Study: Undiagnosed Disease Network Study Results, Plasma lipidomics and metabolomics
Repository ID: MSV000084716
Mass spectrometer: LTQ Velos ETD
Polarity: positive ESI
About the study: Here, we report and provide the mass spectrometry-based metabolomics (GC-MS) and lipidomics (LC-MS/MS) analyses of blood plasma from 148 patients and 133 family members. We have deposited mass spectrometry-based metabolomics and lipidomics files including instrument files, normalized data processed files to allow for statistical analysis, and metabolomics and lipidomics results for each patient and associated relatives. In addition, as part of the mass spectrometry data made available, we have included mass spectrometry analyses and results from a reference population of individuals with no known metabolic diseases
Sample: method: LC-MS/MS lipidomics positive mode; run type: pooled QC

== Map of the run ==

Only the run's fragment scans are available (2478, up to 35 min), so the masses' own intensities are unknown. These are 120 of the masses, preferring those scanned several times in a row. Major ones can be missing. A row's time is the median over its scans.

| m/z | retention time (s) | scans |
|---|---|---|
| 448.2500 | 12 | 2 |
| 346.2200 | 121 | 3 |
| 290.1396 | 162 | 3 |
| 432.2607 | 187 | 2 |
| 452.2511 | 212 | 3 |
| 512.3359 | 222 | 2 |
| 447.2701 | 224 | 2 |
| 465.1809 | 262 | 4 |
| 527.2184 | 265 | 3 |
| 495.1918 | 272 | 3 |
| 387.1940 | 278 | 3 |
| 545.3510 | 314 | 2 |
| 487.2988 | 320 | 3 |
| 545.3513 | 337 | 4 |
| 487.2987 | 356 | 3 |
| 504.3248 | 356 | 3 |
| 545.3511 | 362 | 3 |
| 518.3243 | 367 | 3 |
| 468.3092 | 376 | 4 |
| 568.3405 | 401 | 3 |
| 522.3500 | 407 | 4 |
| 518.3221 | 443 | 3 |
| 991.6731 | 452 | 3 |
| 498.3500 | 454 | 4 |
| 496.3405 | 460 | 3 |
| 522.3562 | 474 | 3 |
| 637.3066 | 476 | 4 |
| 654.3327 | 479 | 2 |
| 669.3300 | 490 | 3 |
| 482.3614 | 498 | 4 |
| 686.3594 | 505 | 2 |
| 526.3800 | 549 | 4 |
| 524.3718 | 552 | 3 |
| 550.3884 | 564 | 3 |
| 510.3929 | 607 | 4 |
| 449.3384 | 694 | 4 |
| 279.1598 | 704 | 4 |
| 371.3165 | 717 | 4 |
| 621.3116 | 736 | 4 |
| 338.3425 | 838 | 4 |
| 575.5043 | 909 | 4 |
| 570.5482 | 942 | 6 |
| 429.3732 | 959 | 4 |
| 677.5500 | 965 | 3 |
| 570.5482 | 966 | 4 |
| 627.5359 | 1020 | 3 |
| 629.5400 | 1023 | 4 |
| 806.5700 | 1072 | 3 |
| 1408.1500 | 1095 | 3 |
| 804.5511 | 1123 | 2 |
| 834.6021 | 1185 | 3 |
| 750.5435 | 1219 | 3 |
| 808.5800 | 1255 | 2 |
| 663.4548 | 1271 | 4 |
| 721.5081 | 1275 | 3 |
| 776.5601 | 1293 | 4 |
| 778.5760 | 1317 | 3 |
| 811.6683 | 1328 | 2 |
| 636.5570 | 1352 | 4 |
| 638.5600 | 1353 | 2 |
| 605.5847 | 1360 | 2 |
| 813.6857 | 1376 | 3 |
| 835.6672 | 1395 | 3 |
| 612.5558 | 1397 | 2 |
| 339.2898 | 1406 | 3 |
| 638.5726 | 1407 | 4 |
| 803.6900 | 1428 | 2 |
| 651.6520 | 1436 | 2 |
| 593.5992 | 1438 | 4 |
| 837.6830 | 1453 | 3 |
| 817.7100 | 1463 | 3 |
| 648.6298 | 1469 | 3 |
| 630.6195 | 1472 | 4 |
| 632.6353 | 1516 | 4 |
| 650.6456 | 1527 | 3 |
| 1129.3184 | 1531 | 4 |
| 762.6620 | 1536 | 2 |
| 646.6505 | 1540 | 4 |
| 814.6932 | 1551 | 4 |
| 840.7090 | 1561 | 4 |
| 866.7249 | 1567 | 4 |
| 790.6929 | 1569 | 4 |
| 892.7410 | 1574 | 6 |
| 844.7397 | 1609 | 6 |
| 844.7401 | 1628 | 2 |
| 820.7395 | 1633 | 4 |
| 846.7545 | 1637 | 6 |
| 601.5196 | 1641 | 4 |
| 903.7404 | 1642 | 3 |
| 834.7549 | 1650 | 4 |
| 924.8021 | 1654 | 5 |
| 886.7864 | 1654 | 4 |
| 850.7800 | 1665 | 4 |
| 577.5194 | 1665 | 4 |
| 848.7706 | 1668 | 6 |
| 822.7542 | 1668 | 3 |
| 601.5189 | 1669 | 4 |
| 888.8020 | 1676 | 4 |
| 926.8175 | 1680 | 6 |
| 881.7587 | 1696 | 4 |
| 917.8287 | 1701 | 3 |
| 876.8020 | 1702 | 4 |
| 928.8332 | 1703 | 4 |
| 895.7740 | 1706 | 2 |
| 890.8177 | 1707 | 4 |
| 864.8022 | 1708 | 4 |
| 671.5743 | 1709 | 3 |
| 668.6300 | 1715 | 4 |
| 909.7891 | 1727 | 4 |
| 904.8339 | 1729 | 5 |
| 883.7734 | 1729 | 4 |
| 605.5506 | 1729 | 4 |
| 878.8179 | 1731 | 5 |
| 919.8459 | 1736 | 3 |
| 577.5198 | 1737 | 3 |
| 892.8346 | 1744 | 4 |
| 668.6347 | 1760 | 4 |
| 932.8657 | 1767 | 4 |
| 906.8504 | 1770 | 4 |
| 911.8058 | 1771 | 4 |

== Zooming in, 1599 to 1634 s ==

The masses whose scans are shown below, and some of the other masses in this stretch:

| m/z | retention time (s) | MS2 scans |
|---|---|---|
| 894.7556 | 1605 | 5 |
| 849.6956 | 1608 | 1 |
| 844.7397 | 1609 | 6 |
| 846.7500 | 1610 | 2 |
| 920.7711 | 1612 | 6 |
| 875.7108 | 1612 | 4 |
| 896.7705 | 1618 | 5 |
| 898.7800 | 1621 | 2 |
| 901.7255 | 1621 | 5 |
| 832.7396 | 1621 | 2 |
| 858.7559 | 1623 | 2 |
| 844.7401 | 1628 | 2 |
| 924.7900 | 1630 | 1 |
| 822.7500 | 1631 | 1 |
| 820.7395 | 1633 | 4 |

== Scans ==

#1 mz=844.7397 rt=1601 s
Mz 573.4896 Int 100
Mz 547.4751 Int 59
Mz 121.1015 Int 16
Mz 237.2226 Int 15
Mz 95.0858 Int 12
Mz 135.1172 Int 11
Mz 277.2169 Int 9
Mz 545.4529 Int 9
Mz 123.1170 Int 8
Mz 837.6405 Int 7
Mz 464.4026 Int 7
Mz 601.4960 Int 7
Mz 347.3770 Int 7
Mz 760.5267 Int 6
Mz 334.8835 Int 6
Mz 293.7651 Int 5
triacylglycerol; TG 50:4; C53H94O6; [M+NH4]+.
Peak assignments: m/z 95.0858 C7H11+; m/z 121.1015 C9H13+; m/z 123.1170 C9H15+; m/z 135.1172 C10H15+; m/z 237.2226 C16H29O+; m/z 277.2169 C18H29O2+; m/z 547.4751 C35H63O4+; m/z 573.4896 C37H65O4+

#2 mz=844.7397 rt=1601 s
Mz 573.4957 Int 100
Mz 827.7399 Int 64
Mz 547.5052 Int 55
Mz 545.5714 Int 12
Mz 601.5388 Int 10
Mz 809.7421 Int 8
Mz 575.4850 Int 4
The ion is C53H98NO6+.
Peak assignments: m/z 601.5388 C36H73O6+; m/z 827.7399 C53H97NO5+•

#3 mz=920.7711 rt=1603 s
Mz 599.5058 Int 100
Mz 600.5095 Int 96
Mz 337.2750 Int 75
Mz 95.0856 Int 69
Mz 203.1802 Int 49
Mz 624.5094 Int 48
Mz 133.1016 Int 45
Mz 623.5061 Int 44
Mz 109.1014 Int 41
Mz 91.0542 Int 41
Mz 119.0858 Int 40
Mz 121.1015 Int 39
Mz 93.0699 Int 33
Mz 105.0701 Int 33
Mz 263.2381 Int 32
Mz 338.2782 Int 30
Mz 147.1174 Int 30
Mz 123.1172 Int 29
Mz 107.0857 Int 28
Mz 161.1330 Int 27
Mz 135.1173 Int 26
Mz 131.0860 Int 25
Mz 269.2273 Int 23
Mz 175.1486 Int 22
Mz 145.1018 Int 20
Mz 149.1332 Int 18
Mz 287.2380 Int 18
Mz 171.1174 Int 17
Lipid: TG 56:8 (C59H98O6, [M+NH4]+).
Peak assignments: m/z 91.0542 C7H7+; m/z 93.0699 C7H9+; m/z 95.0856 C7H11+; m/z 105.0701 C8H9+; m/z 107.0857 C8H11+; m/z 109.1014 C8H13+; m/z 119.0858 C9H11+; m/z 121.1015 C9H13+; m/z 123.1172 C9H15+; m/z 131.0860 C10H11+; m/z 133.1016 C10H13+; m/z 135.1173 C10H15+; m/z 145.1018 C11H13+; m/z 147.1174 C11H15+; m/z 149.1332 C11H17+; m/z 161.1330 C12H17+; m/z 171.1174 C13H15+; m/z 175.1486 C13H19+; m/z 203.1802 C15H23+; m/z 263.2381 C18H31O+; m/z 269.2273 C20H29+; m/z 287.2380 C20H31O+; m/z 337.2750 C21H37O3+; m/z 599.5058 C39H67O4+; m/z 600.5095 C39H68O4+•; m/z 623.5061 C41H67O4+; m/z 624.5094 C41H68O4+•

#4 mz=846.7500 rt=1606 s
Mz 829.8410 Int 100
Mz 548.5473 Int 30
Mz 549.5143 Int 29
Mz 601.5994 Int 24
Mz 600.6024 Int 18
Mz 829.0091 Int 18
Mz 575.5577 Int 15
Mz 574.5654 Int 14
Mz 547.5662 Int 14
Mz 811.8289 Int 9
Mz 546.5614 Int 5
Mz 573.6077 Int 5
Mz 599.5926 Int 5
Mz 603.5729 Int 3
Best ion formula, uncertain: C53H98NO6+. The selected precursor is its M+2 isotope peak.

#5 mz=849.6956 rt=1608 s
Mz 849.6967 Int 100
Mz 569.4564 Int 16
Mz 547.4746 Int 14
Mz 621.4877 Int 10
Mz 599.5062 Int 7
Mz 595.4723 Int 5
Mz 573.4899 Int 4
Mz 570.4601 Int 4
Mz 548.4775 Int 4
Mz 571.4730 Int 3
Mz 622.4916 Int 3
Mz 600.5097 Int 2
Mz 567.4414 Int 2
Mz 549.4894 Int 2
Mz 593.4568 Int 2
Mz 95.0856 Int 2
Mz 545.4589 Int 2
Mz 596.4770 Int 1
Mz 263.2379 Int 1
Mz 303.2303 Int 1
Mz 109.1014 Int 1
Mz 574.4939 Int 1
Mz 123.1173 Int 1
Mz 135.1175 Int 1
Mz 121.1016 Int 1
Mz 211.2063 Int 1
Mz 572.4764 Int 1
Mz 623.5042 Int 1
Comes out with scan 1, and together they fit one molecule, C53H94O6, as [M+NH4]+ there and [M+Na]+ here. The ion is then C53H94NaO6+.
Peak assignments: m/z 95.0856 C7H11+; m/z 109.1014 C8H13+; m/z 121.1016 C9H13+; m/z 123.1173 C9H15+; m/z 135.1175 C10H15+; m/z 211.2063 C14H27O+; m/z 263.2379 C18H31O+; m/z 303.2303 C18H32NaO2+; m/z 545.4589 C35H61O4+; m/z 547.4746 C35H63O4+; m/z 549.4894 C35H65O4+; m/z 573.4899 C37H65O4+; m/z 593.4568 C37H62NaO4+; m/z 599.5062 C39H67O4+; m/z 621.4877 C39H66NaO4+; m/z 849.6967 C53H94NaO6+ precursor

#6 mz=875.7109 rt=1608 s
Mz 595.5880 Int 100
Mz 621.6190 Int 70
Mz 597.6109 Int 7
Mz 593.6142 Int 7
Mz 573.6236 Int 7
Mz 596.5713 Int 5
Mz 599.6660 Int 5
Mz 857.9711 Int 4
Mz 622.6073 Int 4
The ion is C55H96NaO6+. This scan alone may not settle the call.

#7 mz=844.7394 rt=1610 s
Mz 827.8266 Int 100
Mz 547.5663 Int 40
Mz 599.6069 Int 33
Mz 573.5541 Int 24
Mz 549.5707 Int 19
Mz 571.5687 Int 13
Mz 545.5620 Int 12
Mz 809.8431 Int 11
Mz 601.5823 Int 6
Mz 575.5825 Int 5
The ion is C53H98NO6+. This scan alone may not settle the call. Much of the strong signal is not assigned to this ion.

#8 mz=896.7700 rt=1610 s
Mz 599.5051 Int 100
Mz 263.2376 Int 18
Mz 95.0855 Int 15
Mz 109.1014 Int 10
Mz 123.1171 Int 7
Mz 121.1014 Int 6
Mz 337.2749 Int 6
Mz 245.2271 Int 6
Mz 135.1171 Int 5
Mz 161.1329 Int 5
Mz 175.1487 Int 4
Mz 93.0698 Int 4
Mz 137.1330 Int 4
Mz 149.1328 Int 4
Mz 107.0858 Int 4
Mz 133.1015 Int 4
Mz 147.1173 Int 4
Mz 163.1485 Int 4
Level 3: TG 54:6 | C57H98O6 | [M+NH4]+.
Peak assignments: m/z 93.0698 C7H9+; m/z 95.0855 C7H11+; m/z 107.0858 C8H11+; m/z 109.1014 C8H13+; m/z 121.1014 C9H13+; m/z 123.1171 C9H15+; m/z 133.1015 C10H13+; m/z 135.1171 C10H15+; m/z 137.1330 C10H17+; m/z 149.1328 C11H17+; m/z 161.1329 C12H17+; m/z 175.1487 C13H19+; m/z 245.2271 C18H29+; m/z 263.2376 C18H31O+; m/z 337.2749 C21H37O3+; m/z 599.5051 C39H67O4+

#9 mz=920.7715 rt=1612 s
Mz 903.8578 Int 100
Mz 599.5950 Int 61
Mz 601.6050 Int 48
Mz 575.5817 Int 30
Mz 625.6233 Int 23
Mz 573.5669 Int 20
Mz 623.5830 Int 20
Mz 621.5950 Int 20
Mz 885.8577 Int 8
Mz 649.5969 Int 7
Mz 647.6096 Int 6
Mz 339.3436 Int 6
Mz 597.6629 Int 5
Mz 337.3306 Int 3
Best ion formula, uncertain: C59H102NO6+.

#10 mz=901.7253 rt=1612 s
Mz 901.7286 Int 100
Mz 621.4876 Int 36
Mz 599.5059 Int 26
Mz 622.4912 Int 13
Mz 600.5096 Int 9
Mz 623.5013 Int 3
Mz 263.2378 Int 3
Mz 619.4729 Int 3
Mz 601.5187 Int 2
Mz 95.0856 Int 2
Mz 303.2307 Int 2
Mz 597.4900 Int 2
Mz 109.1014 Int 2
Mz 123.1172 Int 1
Elutes with scan 8, and the two masses fit one molecule, C57H98O6, as [M+NH4]+ there and [M+Na]+ here. That would make the ion C57H98NaO6+.
Peak assignments: m/z 95.0856 C7H11+; m/z 109.1014 C8H13+; m/z 263.2378 C18H31O+; m/z 303.2307 C18H32NaO2+; m/z 597.4900 C39H65O4+; m/z 599.5059 C39H67O4+; m/z 901.7286 C57H98NaO6+ precursor

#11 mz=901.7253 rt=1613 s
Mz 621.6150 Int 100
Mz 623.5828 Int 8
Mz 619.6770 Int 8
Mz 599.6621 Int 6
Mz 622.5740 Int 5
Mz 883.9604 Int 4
Comes out with scan 8, and the two masses fit one molecule, C57H98O6, as [M+NH4]+ there and [M+Na]+ here. So this ion is probably C57H98NaO6+.

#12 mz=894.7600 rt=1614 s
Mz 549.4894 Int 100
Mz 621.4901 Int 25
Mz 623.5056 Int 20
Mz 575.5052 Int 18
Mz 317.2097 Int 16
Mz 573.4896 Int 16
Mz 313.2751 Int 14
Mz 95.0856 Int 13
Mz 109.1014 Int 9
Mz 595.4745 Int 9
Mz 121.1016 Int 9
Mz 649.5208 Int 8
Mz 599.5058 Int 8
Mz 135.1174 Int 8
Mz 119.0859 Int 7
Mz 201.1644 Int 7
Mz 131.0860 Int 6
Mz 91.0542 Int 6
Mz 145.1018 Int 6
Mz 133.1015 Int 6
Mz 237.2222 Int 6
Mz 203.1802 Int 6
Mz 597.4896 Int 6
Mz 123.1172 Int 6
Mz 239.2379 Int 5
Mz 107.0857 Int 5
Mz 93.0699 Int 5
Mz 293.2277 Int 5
[M+NH4]+ of TG 54:7, C57H96O6 (rule-based lipid annotation).
Peak assignments: m/z 91.0542 C7H7+; m/z 93.0699 C7H9+; m/z 95.0856 C7H11+; m/z 107.0857 C8H11+; m/z 109.1014 C8H13+; m/z 119.0859 C9H11+; m/z 121.1016 C9H13+; m/z 123.1172 C9H15+; m/z 131.0860 C10H11+; m/z 133.1015 C10H13+; m/z 135.1174 C10H15+; m/z 145.1018 C11H13+; m/z 201.1644 C15H21+; m/z 203.1802 C15H23+; m/z 237.2222 C16H29O+; m/z 239.2379 C16H31O+; m/z 293.2277 C22H29+; m/z 313.2751 C19H37O3+; m/z 549.4894 C35H65O4+; m/z 573.4896 C37H65O4+; m/z 575.5052 C37H67O4+; m/z 595.4745 C39H63O4+; m/z 597.4896 C39H65O4+; m/z 599.5058 C39H67O4+; m/z 621.4901 C41H65O4+; m/z 623.5056 C41H67O4+; m/z 649.5208 C43H69O4+

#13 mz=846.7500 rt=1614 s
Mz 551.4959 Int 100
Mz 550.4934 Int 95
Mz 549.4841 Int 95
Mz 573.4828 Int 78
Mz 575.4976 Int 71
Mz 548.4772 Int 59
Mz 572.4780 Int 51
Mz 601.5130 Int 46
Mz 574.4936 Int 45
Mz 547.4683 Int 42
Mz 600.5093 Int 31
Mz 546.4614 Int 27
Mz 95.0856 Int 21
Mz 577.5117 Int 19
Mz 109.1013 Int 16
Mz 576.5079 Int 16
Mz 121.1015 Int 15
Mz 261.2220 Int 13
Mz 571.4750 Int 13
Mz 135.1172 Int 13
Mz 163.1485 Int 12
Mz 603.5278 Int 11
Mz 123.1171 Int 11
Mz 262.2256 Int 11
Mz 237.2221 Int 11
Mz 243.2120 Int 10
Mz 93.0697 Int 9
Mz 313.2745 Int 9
The ion is C53H100NO6+. This scan alone may not settle the call.

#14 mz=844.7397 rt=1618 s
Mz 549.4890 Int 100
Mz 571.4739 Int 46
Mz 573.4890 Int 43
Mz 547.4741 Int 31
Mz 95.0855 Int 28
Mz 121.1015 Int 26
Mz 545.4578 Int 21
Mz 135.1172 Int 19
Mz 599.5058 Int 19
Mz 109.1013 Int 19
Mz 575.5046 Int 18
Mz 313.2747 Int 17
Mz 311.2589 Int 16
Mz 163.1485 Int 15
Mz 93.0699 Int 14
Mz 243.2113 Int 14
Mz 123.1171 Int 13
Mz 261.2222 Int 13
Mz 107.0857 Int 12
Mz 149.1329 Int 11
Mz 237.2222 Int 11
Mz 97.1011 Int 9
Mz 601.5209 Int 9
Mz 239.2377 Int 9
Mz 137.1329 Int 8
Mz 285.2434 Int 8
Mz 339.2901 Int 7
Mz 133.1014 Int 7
Level 3: TG 50:4 | C53H94O6 | [M+NH4]+. Only the total of carbons and double bonds is known.
Peak assignments: m/z 93.0699 C7H9+; m/z 95.0855 C7H11+; m/z 97.1011 C7H13+; m/z 107.0857 C8H11+; m/z 109.1013 C8H13+; m/z 121.1015 C9H13+; m/z 123.1171 C9H15+; m/z 133.1014 C10H13+; m/z 135.1172 C10H15+; m/z 137.1329 C10H17+; m/z 149.1329 C11H17+; m/z 163.1485 C12H19+; m/z 237.2222 C16H29O+; m/z 239.2377 C16H31O+; m/z 243.2113 C18H27+; m/z 261.2222 C18H29O+; m/z 285.2434 C17H33O3+; m/z 311.2589 C19H35O3+; m/z 313.2747 C19H37O3+; m/z 339.2901 C21H39O3+; m/z 545.4578 C35H61O4+; m/z 547.4741 C35H63O4+; m/z 549.4890 C35H65O4+; m/z 571.4739 C37H63O4+; m/z 573.4890 C37H65O4+; m/z 575.5046 C37H67O4+; m/z 599.5058 C39H67O4+; m/z 601.5209 C39H69O4+

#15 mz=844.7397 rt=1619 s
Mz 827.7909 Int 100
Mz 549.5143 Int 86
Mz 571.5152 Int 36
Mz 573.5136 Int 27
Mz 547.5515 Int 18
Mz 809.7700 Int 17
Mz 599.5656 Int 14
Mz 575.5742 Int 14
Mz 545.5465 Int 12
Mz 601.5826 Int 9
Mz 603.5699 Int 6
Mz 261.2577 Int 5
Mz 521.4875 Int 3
Best ion formula, uncertain: C53H98NO6+.
Peak assignments: m/z 261.2577 C19H33+; m/z 573.5136 C37H67NO3+•; m/z 599.5656 C40H73NO2+•; m/z 603.5699 C40H75O3+

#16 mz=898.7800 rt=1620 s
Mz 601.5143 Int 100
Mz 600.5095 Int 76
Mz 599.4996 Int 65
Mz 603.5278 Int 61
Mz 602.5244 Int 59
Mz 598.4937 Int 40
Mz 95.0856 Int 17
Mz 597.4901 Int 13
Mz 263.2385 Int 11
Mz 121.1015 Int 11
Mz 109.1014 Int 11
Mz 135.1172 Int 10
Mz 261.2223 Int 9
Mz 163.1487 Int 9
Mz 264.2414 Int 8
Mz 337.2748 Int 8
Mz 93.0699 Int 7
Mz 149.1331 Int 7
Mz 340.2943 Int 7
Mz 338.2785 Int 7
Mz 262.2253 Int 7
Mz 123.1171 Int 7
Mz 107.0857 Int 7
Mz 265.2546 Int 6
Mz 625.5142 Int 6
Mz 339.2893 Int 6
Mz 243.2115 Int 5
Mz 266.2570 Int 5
The ion is C57H102NO6+. The selected precursor is its M+2 isotope peak.

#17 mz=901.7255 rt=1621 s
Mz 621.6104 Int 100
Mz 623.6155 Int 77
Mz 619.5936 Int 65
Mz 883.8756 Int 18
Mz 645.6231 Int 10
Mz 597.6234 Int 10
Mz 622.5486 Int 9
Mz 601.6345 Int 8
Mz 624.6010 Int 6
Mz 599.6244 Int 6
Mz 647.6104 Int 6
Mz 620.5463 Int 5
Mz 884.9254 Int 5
Elutes with scan 8, and together they fit one molecule, C57H98O6, as [M+NH4]+ there and [M+Na]+ here. The ion is then C57H98NaO6+.

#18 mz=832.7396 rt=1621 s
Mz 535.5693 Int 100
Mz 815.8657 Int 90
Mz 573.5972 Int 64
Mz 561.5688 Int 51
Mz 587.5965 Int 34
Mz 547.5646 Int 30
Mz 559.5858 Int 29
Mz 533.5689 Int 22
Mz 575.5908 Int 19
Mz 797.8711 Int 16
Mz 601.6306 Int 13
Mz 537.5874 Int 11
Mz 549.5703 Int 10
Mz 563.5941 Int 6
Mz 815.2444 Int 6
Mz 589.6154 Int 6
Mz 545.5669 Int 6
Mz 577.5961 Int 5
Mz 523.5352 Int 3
Best ion formula, uncertain: C52H98NO6+. This scan alone may not settle the call.

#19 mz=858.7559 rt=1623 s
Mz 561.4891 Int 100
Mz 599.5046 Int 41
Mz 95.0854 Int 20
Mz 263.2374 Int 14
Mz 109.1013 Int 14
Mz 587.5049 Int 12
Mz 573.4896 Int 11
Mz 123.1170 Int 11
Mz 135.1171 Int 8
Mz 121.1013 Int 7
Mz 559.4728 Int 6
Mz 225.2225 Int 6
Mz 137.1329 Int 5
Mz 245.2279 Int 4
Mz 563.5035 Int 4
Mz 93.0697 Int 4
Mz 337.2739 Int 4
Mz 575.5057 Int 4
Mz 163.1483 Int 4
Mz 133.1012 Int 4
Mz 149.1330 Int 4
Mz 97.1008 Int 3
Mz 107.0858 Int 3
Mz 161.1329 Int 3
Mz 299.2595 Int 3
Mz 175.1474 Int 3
[M+NH4]+ of TG 51:4, C54H96O6 (rule-based lipid annotation).
Peak assignments: m/z 93.0697 C7H9+; m/z 95.0854 C7H11+; m/z 109.1013 C8H13+; m/z 121.1013 C9H13+; m/z 123.1170 C9H15+; m/z 135.1171 C10H15+; m/z 137.1329 C10H17+; m/z 225.2225 C15H29O+; m/z 245.2279 C18H29+; m/z 263.2374 C18H31O+; m/z 559.4728 C36H63O4+; m/z 561.4891 C36H65O4+; m/z 563.5035 C36H67O4+; m/z 573.4896 C37H65O4+; m/z 587.5049 C38H67O4+; m/z 599.5046 C39H67O4+

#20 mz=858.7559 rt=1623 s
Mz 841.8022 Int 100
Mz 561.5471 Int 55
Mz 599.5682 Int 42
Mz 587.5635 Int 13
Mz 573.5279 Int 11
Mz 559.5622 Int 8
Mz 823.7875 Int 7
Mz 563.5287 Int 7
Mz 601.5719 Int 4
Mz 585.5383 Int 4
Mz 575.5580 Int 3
Best ion formula, uncertain: C54H100NO6+. This scan alone may not settle the call.

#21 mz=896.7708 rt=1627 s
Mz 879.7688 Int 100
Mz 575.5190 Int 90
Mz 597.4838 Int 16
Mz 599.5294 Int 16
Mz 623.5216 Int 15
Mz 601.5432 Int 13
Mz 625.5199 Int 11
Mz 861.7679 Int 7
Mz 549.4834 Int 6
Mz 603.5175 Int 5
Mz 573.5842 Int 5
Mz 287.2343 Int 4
The ion is C57H102NO6+.
Peak assignments: m/z 575.5190 C41H67O+; m/z 599.5294 C39H69NO3+•; m/z 601.5432 C36H73O6+; m/z 625.5199 C41H69O4+; m/z 879.7688 C57H101NO5+•

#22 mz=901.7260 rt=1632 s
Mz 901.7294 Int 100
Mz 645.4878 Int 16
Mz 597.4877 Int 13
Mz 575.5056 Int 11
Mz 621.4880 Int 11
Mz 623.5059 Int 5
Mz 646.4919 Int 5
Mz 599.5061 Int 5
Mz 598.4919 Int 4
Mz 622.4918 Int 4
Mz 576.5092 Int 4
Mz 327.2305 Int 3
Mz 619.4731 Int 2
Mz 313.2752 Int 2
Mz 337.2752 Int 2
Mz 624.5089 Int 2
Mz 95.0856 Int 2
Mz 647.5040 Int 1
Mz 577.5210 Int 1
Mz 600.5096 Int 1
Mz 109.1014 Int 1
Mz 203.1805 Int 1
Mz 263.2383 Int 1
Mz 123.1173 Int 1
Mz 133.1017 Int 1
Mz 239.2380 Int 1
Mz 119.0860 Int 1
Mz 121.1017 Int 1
This mass peaks at the same time as that of scan 8, and together they fit one molecule, C57H98O6, as [M+NH4]+ there and [M+Na]+ here. That would make the ion C57H98NaO6+.
Peak assignments: m/z 95.0856 C7H11+; m/z 109.1014 C8H13+; m/z 119.0860 C9H11+; m/z 121.1017 C9H13+; m/z 123.1173 C9H15+; m/z 133.1017 C10H13+; m/z 203.1805 C15H23+; m/z 239.2380 C16H31O+; m/z 263.2383 C18H31O+; m/z 313.2752 C19H37O3+; m/z 327.2305 C20H32NaO2+; m/z 337.2752 C21H37O3+; m/z 575.5056 C37H67O4+; m/z 577.5210 C37H69O4+; m/z 599.5061 C39H67O4+; m/z 623.5059 C41H67O4+; m/z 645.4878 C41H66NaO4+; m/z 901.7294 C57H98NaO6+ precursor

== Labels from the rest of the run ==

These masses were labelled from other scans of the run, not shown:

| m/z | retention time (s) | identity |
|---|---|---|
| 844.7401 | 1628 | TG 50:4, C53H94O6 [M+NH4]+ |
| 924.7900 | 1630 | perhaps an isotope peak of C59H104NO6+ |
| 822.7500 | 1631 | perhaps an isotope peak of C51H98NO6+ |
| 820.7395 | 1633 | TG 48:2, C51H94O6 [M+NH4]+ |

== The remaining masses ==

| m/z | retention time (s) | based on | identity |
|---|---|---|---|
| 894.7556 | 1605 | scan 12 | TG 54:7, C57H96O6 [M+NH4]+ |
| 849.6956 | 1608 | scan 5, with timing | probably [M+Na]+ of the molecule that gives 844.7397 (TG 50:4) |
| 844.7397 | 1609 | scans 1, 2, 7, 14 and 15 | TG 50:4, C53H94O6 [M+NH4]+ |
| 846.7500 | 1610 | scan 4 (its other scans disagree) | perhaps an isotope peak of C53H98NO6+ |
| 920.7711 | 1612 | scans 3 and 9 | TG 56:8, C59H98O6 [M+NH4]+ |
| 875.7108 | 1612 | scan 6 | probably C55H96NaO6+ |
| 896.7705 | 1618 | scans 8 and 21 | TG 54:6, C57H98O6 [M+NH4]+ |
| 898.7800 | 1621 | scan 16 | perhaps an isotope peak of C57H102NO6+ |
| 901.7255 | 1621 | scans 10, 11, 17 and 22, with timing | probably [M+Na]+ of the molecule that gives 896.7705 (TG 54:6) |
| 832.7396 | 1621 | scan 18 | tentatively C52H98NO6+ |
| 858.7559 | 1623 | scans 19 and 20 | TG 51:4, C54H96O6 [M+NH4]+ |

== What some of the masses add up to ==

- At 1609 s, 2 masses probably come from one molecule, TG 50:4 (C53H94O6): 844.7397 [M+NH4]+ and 849.6956 [M+Na]+.
- At 1618 s, 2 masses probably come from one molecule, TG 54:6 (C57H98O6): 896.7705 [M+NH4]+ and 901.7255 [M+Na]+.